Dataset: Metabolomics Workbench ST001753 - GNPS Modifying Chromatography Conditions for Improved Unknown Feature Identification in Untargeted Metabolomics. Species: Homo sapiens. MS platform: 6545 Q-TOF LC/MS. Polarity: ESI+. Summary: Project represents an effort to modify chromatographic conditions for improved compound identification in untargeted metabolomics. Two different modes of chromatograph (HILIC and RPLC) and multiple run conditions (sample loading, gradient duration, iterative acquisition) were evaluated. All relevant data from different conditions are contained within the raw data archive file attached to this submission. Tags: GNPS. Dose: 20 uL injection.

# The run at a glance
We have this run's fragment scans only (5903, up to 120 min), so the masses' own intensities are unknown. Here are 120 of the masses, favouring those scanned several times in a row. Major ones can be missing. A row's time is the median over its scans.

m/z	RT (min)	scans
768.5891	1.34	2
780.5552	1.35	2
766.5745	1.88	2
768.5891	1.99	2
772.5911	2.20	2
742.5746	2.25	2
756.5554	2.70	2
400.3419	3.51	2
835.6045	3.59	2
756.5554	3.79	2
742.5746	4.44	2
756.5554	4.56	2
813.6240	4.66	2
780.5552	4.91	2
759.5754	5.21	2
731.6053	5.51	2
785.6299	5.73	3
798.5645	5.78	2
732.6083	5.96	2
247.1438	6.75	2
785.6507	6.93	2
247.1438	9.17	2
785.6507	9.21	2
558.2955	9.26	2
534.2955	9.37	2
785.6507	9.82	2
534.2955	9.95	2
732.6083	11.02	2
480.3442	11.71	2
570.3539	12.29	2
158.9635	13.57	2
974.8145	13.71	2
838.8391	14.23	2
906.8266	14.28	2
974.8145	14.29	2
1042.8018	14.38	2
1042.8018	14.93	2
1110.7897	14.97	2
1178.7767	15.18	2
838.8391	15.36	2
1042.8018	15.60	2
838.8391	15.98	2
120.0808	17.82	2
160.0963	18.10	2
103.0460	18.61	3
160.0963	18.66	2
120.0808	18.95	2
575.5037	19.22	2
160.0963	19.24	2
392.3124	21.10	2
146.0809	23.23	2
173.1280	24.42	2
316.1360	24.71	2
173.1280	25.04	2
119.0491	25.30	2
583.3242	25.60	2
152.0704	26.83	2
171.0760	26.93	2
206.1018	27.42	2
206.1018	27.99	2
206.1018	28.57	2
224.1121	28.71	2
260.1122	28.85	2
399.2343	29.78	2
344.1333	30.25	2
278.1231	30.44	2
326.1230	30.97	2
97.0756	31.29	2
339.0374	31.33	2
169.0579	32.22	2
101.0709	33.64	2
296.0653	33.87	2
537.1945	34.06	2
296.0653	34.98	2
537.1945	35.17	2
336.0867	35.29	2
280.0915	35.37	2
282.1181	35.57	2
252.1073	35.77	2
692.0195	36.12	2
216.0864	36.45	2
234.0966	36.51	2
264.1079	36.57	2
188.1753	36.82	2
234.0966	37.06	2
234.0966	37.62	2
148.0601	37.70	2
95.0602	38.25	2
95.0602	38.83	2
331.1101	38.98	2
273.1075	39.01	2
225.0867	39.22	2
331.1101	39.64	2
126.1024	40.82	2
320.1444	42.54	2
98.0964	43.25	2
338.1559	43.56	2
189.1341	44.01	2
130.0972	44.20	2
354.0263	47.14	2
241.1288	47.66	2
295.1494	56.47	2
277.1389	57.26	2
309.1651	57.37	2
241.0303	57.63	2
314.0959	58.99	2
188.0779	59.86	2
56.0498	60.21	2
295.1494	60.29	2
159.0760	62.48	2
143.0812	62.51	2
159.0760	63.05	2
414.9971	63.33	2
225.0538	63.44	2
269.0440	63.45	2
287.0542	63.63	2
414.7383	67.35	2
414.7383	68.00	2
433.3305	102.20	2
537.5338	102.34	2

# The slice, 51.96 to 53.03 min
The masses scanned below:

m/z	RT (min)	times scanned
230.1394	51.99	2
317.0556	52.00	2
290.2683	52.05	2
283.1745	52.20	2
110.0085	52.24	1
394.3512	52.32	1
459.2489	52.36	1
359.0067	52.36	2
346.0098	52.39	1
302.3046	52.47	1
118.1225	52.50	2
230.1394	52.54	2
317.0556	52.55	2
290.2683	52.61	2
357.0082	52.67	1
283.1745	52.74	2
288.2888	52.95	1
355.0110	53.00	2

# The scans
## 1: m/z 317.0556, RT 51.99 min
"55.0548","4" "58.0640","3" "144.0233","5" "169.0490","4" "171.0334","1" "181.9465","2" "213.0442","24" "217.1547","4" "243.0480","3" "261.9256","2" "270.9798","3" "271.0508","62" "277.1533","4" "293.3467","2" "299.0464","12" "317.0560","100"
Ranked ion formulas (unconfirmed): C15H10FN2O5+, score 0.71; C10H13N4O6S+, score 0.15; C13H14N2NaO4S+, score 0.13. The first would be C15H9FN2O5 as [M+H]+. If C15H10FN2O5+: peaks explained: 299.0464 C15H8FN2O4+, 271.0508 C14H8FN2O3+. Mass differences fit H2O to 299.0464, CH2O2 to 271.0508.

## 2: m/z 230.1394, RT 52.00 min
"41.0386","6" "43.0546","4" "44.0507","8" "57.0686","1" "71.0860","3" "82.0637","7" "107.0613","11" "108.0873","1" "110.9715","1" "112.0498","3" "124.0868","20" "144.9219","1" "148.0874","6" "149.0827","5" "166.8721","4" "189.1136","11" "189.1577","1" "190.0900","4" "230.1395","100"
Best ion formula, uncertain: C12H16N5+.
Annotated peaks:
  230.1395 precursor
  189.1136 C10H13N4+
  149.0827 C7H9N4+
  148.0874 C8H10N3+
  124.0868 C6H10N3+
  107.0613 C6H7N2+
  71.0860 C5H11+
  44.0507 C2H6N+
  43.0546 C3H7+
  41.0386 C3H5+

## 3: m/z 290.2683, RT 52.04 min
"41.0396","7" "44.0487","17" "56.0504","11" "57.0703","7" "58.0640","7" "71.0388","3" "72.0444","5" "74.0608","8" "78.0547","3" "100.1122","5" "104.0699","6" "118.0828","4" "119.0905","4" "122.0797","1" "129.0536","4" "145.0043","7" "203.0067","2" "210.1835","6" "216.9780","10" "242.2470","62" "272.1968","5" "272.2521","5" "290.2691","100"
Best ion formula, uncertain: C16H36NO3+.
Annotated peaks:
  290.2691 precursor
  242.2470 C15H32NO+
  104.0699 C4H10NO2+
  100.1122 C6H14N+
  78.0547 C2H8NO2+
  74.0608 C3H8NO+
  72.0444 C3H6NO+
  58.0640 C3H8N+
  57.0703 C4H9+
  56.0504 C3H6N+
  44.0487 C2H6N+
  41.0396 C3H5+

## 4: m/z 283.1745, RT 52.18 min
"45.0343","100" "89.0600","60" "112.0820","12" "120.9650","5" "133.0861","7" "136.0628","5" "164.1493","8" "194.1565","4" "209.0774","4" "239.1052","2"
[M+H]+ of C12H26O7; best candidate, uncertain: Hexaethylene glycol, OCCOCCOCCOCCOCCOCCO. Likely class: Organooxygen compounds.
Annotated peaks:
  133.0861 C6H13O3+
  89.0600 C4H9O2+
  45.0343 C2H5O+
Candidates for C12H26O7 [M+H]+, with the chance of each:
  Hexaethylene glycol, OCCOCCOCCOCCOCCOCCO: 67%
  not listed: 33%

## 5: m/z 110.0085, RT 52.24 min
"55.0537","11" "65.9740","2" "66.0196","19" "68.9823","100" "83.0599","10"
Best ion formula, uncertain: CH4NO5+. This scan alone may not settle the call. Some main peaks are unassigned, so the spectrum may be mixed.

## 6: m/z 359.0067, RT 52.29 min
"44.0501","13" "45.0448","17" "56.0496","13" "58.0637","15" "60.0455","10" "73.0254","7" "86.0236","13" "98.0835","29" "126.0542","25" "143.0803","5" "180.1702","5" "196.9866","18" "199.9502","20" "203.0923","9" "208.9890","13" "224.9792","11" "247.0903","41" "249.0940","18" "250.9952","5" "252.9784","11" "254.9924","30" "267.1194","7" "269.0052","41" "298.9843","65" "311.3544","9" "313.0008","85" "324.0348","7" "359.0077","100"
Ranked ion formulas (unconfirmed): C13H16BrN2O3S+, score 0.11. Mass differences fit CH2O2 to 313.0008, C2H4O2 to 298.9843. Low-mass fragments fit 86.0236 C3H4NO2+, 60.0455 C2H6NO+, 56.0496 C3H6N+, 44.0501 C2H6N+.

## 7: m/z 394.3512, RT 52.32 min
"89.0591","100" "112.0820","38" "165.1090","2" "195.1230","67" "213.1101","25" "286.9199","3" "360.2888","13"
Best ion formula, uncertain: C21H48NO5+.
Annotated peaks:
  195.1230 C8H19O5+
Candidates for C21H44O5 [M+NH4]+, with the chance of each:
  2-[2-[2-(2-tridecoxyethoxy)ethoxy]ethoxy]ethanol, CCCCCCCCCCCCCOCCOCCOCCOCCO: 42%
  not listed: 58%

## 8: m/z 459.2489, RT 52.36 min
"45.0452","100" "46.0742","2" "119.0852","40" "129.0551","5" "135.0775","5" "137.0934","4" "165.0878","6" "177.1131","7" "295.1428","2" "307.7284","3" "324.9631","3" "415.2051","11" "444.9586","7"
Ranked ion formulas (unconfirmed): C25H35N2O6+, score 0.34. Low-mass fragments fit 129.0551 C6H9O3+, 119.0852 C9H11+.

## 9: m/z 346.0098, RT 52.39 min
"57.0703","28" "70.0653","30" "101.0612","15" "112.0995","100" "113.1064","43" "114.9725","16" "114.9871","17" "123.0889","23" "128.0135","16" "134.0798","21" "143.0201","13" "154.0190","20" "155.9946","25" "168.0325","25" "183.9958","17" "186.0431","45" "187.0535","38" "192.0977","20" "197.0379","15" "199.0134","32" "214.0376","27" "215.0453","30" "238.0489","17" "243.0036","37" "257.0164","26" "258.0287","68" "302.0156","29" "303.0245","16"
Low-mass fragments fit 113.1064 C6H13N2+, 70.0653 C4H8N+, 57.0703 C4H9+.

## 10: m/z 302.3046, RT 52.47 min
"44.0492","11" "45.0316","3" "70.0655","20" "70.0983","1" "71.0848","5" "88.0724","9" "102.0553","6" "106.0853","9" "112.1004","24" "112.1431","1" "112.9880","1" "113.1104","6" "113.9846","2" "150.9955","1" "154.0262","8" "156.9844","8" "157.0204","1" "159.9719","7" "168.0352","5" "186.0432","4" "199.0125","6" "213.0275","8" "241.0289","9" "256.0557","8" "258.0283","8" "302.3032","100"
Best ion formula, uncertain: C18H40NO2+.

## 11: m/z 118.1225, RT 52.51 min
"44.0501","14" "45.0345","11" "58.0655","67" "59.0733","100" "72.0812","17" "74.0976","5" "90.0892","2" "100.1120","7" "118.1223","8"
[M+H]+ of C6H15NO, probably N,N-Diethylethanolamine, CCN(CC)CCO. Likely class: Organonitrogen compounds.
Annotated peaks:
  118.1223 precursor
  100.1120 C6H14N+
  74.0976 C4H12N+
  72.0812 C4H10N+
  58.0655 C3H8N+
  45.0345 C2H5O+
  44.0501 C2H6N+
Candidates for C6H15NO [M+H]+, with the chance of each:
  N,N-Diethylethanolamine, CCN(CC)CCO: 80%
  not listed: 20%

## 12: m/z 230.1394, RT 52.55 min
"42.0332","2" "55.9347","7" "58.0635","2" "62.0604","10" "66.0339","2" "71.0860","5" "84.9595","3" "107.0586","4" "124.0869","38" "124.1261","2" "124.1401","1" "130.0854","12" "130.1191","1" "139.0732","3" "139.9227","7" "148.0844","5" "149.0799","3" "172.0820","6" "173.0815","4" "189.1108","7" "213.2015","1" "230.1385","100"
The ion is C12H16N5+. This scan alone may not settle the call.

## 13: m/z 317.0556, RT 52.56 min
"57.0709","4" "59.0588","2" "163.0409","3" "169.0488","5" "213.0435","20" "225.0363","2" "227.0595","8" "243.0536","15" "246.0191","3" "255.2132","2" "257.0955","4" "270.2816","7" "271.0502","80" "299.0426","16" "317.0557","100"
Ranked ion formulas (unconfirmed): C15H10FN2O5+, score 0.74; C10H13N4O6S+, score 0.16. The first would be C15H9FN2O5 as [M+H]+. Mass differences fit CH2O2 to 271.0502. Low-mass fragments fit 57.0709 C4H9+.

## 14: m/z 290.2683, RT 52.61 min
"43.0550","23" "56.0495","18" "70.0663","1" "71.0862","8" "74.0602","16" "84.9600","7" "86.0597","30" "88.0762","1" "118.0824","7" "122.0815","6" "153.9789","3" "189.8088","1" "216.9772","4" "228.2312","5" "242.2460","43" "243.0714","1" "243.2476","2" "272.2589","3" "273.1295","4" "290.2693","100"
Ion C16H36NO3+, likely [M+H]+ of C16H35NO3; structure open. Likely class: Organonitrogen compounds.
Annotated peaks:
  290.2693 precursor
  272.2589 C16H34NO2+
  242.2460 C15H32NO+
  228.2312 C14H30NO+
  122.0815 C4H12NO3+
  86.0597 C4H8NO+
  74.0602 C3H8NO+
  71.0862 C5H11+
  56.0495 C3H6N+
  43.0550 C3H7+
Candidates for C16H35NO3 [M+H]+, with the chance of each:
  N,N-bis(2-hydroxyethyl)dodecan-1-amine oxide, CCCCCCCCCCCC[N+]([O-])(CCO)CCO: 37%
  not listed: 63%

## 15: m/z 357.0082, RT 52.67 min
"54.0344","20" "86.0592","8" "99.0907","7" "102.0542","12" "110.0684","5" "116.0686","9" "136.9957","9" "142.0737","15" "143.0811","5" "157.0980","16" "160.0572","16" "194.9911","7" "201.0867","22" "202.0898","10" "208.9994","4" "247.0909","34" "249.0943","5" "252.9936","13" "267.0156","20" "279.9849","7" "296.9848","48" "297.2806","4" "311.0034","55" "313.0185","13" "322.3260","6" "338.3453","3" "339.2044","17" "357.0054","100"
Mass differences fit CO2 to 313.0185, CH2O2 to 311.0034. Low-mass fragments fit 143.0811 C6H11N2O2+, 102.0542 C4H8NO2+, 99.0907 C5H11N2+, 86.0592 C4H8NO+, 54.0344 C3H4N+.

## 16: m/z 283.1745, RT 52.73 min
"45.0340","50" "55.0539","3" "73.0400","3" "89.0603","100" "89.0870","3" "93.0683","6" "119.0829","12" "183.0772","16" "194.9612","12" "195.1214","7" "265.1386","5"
[M+H]+ of C12H26O7; best candidate, uncertain: Hexaethylene glycol, OCCOCCOCCOCCOCCOCCO. Likely class: Organooxygen compounds.
Annotated peaks:
  195.1214 C8H19O5+
  89.0603 C4H9O2+
  45.0340 C2H5O+
Candidates for C12H26O7 [M+H]+, with the chance of each:
  Hexaethylene glycol, OCCOCCOCCOCCOCCOCCO: 65%
  not listed: 35%

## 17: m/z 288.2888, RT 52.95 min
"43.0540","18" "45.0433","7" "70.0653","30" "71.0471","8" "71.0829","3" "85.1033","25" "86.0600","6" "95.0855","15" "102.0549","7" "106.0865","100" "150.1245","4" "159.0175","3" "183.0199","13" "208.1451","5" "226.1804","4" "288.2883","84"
Ion C17H38NO2+, likely [M+H]+ of C17H37NO2; structure open.
Annotated peaks:
  288.2883 precursor
  106.0865 C4H12NO2+
  95.0855 C7H11+
  86.0600 C4H8NO+
  70.0653 C4H8N+
  43.0540 C3H7+
Candidates for C17H34O2 [M+NH4]+, with the chance of each:
  Methyl hexadecanoate, CCCCCCCCCCCCCCCC(=O)OC: 19%
  not listed: 81%

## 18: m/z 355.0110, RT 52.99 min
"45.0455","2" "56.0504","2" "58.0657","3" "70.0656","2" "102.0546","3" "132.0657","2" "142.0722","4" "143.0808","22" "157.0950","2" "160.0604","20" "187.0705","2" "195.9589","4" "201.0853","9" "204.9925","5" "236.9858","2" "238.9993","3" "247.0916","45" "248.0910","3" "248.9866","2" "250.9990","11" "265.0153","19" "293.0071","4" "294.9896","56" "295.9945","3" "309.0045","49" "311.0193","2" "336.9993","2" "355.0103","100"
Mass differences fit CH2O2 to 309.0045, C2H4O2 to 294.9896. Low-mass fragments fit 102.0546 C4H8NO2+, 58.0657 C3H8N+.

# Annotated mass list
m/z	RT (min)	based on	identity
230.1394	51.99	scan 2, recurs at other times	tentatively C12H16N5+ (perhaps background, or a peak's tail)
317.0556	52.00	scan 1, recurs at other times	unknown (perhaps background, or a peak's tail)
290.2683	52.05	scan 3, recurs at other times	tentatively C16H36NO3+ (perhaps background, or a peak's tail)
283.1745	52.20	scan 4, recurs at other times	tentatively Hexaethylene glycol, C12H26O7 [M+H]+, usually a lab contaminant (perhaps background, or a peak's tail)
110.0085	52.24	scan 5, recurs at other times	tentatively CH4NO5+ (the spectrum may be mixed) (perhaps background, or a peak's tail)
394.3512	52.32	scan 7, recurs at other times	tentatively C21H48NO5+ (perhaps background, or a peak's tail)
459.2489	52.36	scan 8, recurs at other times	unknown (perhaps background, or a peak's tail)
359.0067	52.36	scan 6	unknown
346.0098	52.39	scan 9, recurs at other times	unknown (perhaps background, or a peak's tail)
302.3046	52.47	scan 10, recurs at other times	tentatively C18H40NO2+ (perhaps background, or a peak's tail)
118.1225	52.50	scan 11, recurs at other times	likely N,N-Diethylethanolamine, C6H15NO [M+H]+, usually a lab contaminant (perhaps background, or a peak's tail)
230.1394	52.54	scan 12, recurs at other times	probably C12H16N5+ (perhaps background, or a peak's tail)
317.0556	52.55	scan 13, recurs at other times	unknown (perhaps background, or a peak's tail)
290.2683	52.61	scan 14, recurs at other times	probably C16H35NO3 [M+H]+ (perhaps background, or a peak's tail)
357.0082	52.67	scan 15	unknown
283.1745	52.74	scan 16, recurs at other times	tentatively Hexaethylene glycol, C12H26O7 [M+H]+, usually a lab contaminant (perhaps background, or a peak's tail)
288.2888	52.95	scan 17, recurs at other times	probably C17H37NO2 [M+H]+ (perhaps background, or a peak's tail)
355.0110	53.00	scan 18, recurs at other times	unknown (perhaps background, or a peak's tail)